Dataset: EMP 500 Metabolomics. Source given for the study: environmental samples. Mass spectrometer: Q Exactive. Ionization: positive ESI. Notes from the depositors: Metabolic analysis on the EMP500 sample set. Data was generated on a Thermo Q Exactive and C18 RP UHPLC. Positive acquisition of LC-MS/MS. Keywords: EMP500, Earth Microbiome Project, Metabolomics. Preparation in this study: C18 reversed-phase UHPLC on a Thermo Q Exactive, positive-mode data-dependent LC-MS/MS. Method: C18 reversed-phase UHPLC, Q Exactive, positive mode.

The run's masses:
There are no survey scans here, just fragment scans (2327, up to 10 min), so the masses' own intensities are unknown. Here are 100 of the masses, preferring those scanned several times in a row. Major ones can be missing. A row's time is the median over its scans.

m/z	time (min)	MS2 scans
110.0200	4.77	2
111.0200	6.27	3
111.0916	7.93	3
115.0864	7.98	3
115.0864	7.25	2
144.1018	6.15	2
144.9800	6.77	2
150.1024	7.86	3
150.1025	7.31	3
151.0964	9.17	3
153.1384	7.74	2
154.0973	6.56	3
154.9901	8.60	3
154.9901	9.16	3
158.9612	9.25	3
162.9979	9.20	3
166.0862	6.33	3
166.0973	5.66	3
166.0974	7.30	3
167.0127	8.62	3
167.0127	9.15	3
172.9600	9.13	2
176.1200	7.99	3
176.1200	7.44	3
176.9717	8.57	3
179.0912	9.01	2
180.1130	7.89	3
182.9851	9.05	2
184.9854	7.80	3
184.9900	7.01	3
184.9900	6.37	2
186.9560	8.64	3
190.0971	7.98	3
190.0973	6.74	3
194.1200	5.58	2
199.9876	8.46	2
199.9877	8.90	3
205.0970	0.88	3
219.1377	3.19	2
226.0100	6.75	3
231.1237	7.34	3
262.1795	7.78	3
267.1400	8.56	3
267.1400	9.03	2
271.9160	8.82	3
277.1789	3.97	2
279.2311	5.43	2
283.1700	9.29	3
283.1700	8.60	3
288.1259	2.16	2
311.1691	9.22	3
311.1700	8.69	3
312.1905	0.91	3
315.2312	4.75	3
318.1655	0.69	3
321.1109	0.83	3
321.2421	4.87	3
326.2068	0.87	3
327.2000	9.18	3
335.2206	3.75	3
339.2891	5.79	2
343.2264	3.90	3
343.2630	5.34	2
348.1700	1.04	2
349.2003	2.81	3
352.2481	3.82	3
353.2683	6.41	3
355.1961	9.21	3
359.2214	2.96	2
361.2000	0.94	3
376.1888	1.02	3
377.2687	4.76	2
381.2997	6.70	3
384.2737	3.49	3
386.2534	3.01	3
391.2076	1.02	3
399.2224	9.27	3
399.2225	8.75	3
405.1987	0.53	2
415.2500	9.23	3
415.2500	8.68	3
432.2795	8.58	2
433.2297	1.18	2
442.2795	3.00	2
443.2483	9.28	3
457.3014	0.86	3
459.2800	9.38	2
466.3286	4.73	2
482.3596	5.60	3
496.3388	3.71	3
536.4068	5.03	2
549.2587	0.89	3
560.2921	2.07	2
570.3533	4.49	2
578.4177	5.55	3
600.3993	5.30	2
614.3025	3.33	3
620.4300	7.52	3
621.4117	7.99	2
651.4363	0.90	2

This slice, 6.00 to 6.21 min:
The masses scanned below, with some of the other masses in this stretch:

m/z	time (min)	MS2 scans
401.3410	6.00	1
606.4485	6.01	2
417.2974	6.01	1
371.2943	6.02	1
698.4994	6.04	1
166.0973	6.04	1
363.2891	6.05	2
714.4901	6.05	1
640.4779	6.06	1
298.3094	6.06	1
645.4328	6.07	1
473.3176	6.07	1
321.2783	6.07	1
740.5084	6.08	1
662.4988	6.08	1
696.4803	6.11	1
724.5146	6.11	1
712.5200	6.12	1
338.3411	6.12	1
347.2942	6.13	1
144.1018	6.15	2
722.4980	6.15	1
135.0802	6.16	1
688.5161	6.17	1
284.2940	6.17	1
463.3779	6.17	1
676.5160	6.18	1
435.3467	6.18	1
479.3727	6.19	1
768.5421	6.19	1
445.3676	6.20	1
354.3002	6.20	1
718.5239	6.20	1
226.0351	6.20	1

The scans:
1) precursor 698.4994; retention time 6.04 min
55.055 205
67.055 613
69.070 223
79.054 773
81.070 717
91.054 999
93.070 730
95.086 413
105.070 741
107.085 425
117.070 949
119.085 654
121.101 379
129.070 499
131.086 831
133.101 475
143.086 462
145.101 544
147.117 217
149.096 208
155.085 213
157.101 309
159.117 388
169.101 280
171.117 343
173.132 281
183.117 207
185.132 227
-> Fragments with one fitting formula: 131.086 C10H11+, 117.070 C9H9+, 105.070 C8H9+, 91.054 C7H7+, 79.054 C6H7+. Commonly read as 91.054 (benzyl or tropylium), though other structures fit. Candidate ion formulas, none certain: C42H68NO7+ 0.46.

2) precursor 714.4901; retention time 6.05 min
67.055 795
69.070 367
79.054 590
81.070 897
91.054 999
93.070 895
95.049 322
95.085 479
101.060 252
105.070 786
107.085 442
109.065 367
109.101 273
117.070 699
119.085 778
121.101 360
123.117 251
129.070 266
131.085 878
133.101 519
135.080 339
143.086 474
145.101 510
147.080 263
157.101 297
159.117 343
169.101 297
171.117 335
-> Fragments with one fitting formula: 131.085 C10H11+, 93.070 C7H9+, 91.054 C7H7+, 81.070 C6H9+, 67.055 C5H7+. Commonly read as 91.054 (benzyl or tropylium), though other structures fit. Candidate ion formulas, none certain: C42H68NO8+ 0.13.

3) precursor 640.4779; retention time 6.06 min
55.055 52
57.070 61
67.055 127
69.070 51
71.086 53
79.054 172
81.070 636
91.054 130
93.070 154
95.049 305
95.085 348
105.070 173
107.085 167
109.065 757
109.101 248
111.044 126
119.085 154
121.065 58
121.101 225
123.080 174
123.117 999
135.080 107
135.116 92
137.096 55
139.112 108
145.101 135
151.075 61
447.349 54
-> Likely formula C36H62O8 ([M+NH4]+, ion C36H66NO8+). Estimated probability 0.84.

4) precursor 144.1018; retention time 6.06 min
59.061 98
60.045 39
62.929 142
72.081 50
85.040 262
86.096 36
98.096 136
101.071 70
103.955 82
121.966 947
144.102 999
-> Mass differences fit CH2O2 to 98.096. Tentative composition C7H14NO2+. Some main peaks are unassigned, so the spectrum may be mixed.

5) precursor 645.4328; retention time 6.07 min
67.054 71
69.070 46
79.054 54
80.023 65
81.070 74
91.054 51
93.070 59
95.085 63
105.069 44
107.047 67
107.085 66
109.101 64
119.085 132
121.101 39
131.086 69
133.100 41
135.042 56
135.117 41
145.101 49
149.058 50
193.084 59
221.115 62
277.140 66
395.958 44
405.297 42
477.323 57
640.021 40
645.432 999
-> Appears at about the same time as scan 3, and the two masses fit one molecule, C36H62O8, as [M+NH4]+ there and [M+Na]+ here. From this scan alone: Fragments with one fitting formula: 131.086 C10H11+, 119.085 C9H11+, 107.085 C8H11+, 81.070 C6H9+, 67.054 C5H7+. Candidate ion formulas, none certain: C36H62NaO8+ 0.29.

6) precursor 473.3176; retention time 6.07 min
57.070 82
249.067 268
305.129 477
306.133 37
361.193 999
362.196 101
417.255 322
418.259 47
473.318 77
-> Likely formula C29H45O3P ([M+H]+, ion C29H46O3P+). Estimated probability 0.94.
Ranked candidates for C29H45O3P [M+H]+: CC(C)(C)c1ccc(OP(C)(=O)Oc2ccc(C(C)(C)C)cc2C(C)(C)C)c(C(C)(C)C)c1, p=0.25; bis(2,4-ditert-butylphenyl) methyl phosphite, COP(Oc1ccc(C(C)(C)C)cc1C(C)(C)C)Oc1ccc(C(C)(C)C)cc1C(C)(C)C, p=0.14; Cc1cc(C(C)(C)C)c(OP(O)Oc2ccc(C(C)(C)C)cc2C(C)(C)C)c(C(C)(C)C)c1, p=0.11; other, p=0.50

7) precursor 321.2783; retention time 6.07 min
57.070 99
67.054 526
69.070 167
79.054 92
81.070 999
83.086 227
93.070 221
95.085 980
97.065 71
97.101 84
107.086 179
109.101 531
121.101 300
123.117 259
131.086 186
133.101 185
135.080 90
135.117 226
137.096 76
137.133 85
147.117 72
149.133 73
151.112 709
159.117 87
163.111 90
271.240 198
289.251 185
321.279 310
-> Mass differences fit CH4O to 289.251. Likely formula C21H36O2 ([M+H]+, ion C21H37O2+). Estimated probability 0.89. Class: Fatty Acyls.

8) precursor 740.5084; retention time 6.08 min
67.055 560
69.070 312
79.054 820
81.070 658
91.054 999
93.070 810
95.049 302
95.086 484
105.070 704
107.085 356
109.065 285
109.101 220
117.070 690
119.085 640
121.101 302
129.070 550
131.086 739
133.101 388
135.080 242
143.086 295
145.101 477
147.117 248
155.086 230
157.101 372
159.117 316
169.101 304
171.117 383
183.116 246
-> Tentative composition C44H70NO8+. Estimated probability 0.55.

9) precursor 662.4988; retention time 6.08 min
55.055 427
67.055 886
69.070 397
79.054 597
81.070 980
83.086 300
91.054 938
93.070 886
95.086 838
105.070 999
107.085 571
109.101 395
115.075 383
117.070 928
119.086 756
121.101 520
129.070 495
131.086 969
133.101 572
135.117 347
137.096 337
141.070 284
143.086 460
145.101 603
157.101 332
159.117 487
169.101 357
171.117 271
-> Tentative composition C39H68NO7+. Estimated probability 0.53.

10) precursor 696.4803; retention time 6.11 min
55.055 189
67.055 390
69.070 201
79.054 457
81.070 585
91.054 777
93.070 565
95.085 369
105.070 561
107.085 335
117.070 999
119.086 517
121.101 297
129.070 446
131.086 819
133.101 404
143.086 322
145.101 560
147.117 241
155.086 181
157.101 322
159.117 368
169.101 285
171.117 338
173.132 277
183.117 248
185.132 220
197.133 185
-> Fragments with one fitting formula: 131.086 C10H11+, 117.070 C9H9+, 93.070 C7H9+, 91.054 C7H7+, 81.070 C6H9+. Commonly read as 91.054 (benzyl or tropylium), though other structures fit. Candidate ion formulas, none certain: C35H71NO10P+ 0.47; C42H66NO7+ 0.11.

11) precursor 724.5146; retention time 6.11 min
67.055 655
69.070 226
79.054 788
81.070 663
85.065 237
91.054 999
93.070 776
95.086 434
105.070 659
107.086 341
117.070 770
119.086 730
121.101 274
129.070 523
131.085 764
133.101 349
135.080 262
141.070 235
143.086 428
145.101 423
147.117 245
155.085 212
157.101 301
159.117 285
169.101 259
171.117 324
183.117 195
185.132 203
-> Tentative composition C44H70NO7+. Estimated probability 0.55.

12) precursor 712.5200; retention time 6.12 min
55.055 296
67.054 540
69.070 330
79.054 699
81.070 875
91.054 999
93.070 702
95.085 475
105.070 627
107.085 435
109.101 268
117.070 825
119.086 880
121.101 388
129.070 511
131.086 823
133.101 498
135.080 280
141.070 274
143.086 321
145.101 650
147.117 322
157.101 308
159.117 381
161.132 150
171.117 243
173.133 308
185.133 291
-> Fragments with one fitting formula: 131.086 C10H11+, 119.086 C9H11+, 117.070 C9H9+, 91.054 C7H7+, 81.070 C6H9+. Commonly read as 91.054 (benzyl or tropylium), though other structures fit. Candidate ion formulas, none certain: C36H74NO12+ 0.50. If right, neutral C36H70O12, [M+NH4]+.

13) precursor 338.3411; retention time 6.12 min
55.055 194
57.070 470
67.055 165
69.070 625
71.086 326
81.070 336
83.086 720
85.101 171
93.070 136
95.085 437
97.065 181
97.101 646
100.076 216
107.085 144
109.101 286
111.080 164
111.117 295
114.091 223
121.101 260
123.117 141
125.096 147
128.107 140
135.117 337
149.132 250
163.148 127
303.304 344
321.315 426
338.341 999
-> Mass differences fit NH3 to 321.315, H2O + NH3 to 303.304. Likely formula C22H43NO ([M+H]+, ion C22H44NO+). Estimated probability 0.95. Class: Fatty Acyls.

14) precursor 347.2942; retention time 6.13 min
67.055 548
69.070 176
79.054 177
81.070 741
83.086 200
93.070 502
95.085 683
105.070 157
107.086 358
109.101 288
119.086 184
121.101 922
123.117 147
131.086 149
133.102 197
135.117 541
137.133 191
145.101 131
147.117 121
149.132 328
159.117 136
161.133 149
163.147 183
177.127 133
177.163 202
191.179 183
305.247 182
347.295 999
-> Mass differences fit C3H6 to 305.247. A weak lead: FA 22:4 methyl ester, C23H38O2, [M+H]+. Estimated probability 0.54.

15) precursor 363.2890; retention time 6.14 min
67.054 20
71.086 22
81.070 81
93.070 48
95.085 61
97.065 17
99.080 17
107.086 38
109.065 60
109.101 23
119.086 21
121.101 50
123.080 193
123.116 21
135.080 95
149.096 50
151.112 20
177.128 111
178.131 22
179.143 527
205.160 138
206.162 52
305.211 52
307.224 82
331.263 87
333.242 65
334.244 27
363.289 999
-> Mass differences fit CH4O to 331.263. [M+H]+ of C23H38O3; a weak lead is methyl 11-(3,4-dimethyl-5-pentylfuran-2-yl)undec-10-enoate, CCCCCc1oc(C=CCCCCCCCCC(=O)OC)c(C)c1C or something close to it. Estimated probability 0.52. Class: Fatty Acyls.
Ranked candidates for C23H38O3 [M+H]+: methyl 11-(3,4-dimethyl-5-pentylfuran-2-yl)undec-10-enoate, CCCCCc1oc(C=CCCCCCCCCC(=O)OC)c(C)c1C, p=0.39; other, p=0.61

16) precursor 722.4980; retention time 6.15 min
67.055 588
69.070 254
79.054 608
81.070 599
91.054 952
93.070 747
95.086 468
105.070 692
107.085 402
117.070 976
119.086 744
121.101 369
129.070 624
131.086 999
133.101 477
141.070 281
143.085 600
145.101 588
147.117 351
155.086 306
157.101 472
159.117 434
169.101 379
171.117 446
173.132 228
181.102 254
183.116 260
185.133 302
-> Fragments with one fitting formula: 131.086 C10H11+, 119.086 C9H11+, 117.070 C9H9+, 93.070 C7H9+, 91.054 C7H7+. Commonly read as 91.054 (benzyl or tropylium), though other structures fit. Candidate ion formulas, none certain: C44H68NO7+ 0.44; C37H73NO10P+ 0.11.

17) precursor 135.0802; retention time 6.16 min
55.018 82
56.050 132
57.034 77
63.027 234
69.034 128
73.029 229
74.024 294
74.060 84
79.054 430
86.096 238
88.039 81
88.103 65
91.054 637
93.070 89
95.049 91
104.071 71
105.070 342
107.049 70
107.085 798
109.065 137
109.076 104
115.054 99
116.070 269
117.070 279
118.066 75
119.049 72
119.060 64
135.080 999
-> Mass differences fit H2O to 117.070, CO to 107.085, CH2O to 105.070, C2H2O to 93.070. Fragments with one fitting formula: 117.070 C9H9+, 107.085 C8H11+, 105.070 C8H9+, 91.054 C7H7+, 79.054 C6H7+. Commonly read as 91.054 (benzyl or tropylium), though other structures fit.

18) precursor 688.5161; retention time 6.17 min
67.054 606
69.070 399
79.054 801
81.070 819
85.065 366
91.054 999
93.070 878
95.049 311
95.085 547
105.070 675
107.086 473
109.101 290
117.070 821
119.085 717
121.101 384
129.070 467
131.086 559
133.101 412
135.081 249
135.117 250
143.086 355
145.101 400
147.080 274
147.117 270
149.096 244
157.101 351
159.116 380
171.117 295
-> Fragments with one fitting formula: 117.070 C9H9+, 93.070 C7H9+, 91.054 C7H7+, 81.070 C6H9+, 79.054 C6H7+. Commonly read as 91.054 (benzyl or tropylium), though other structures fit. Candidate ion formulas, none certain: C41H70NO7+ 0.29.

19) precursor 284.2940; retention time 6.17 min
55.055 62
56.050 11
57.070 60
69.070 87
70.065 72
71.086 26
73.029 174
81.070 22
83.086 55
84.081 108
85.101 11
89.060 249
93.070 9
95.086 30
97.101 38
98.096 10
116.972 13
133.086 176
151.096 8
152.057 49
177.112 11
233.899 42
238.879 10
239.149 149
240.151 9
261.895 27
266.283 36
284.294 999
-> Mass differences fit H2O to 266.283. Tentative composition C18H38NO+.

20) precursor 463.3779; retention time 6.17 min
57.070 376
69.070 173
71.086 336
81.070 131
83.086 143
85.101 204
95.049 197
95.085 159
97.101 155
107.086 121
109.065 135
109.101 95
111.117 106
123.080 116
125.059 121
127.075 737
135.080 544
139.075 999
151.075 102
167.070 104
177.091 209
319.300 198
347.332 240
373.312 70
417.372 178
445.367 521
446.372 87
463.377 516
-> Composition C29H51O4+; not identified further. Estimated probability 0.98.

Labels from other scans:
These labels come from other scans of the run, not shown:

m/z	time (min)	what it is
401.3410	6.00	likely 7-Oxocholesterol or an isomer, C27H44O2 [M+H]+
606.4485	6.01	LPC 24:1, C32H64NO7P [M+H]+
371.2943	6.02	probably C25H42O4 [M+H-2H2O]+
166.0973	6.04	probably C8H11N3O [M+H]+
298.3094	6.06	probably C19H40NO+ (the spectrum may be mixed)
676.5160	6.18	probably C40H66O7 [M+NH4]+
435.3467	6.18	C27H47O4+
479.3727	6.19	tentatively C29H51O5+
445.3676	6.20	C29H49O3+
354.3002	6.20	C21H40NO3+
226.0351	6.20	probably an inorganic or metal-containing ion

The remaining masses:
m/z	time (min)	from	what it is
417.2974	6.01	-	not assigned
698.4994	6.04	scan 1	not assigned
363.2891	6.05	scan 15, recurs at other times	tentatively methyl 11-(3,4-dimethyl-5-pentylfuran-2-yl)undec-10-enoate or an isomer, C23H38O3 [M+H]+ (perhaps background, or a peak's tail)
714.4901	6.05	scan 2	not assigned
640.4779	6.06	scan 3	probably C36H62O8 [M+NH4]+
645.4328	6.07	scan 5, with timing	probably [M+Na]+ of the molecule that gives 640.4779 (C36H62O8)
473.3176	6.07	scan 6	probably C29H45O3P [M+H]+
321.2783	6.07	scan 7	probably C21H36O2 [M+H]+
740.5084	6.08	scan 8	tentatively C44H70NO8+
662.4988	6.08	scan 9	tentatively C39H68NO7+
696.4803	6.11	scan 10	not assigned
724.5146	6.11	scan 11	tentatively C44H70NO7+
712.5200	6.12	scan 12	not assigned
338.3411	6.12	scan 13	probably C22H43NO [M+H]+
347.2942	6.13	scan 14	tentatively FA 22:4 methyl ester, C23H38O2 [M+H]+
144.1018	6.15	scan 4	tentatively C7H14NO2+ (the spectrum may be mixed)
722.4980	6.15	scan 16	not assigned
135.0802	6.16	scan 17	not assigned
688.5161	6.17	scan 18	not assigned
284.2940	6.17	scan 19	tentatively C18H38NO+
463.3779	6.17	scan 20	C29H51O4+
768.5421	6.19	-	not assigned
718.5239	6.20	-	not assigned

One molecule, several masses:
- At 6.06 min, 2 masses probably come from one molecule, C36H62O8: 640.4779 [M+NH4]+ and 645.4328 [M+Na]+.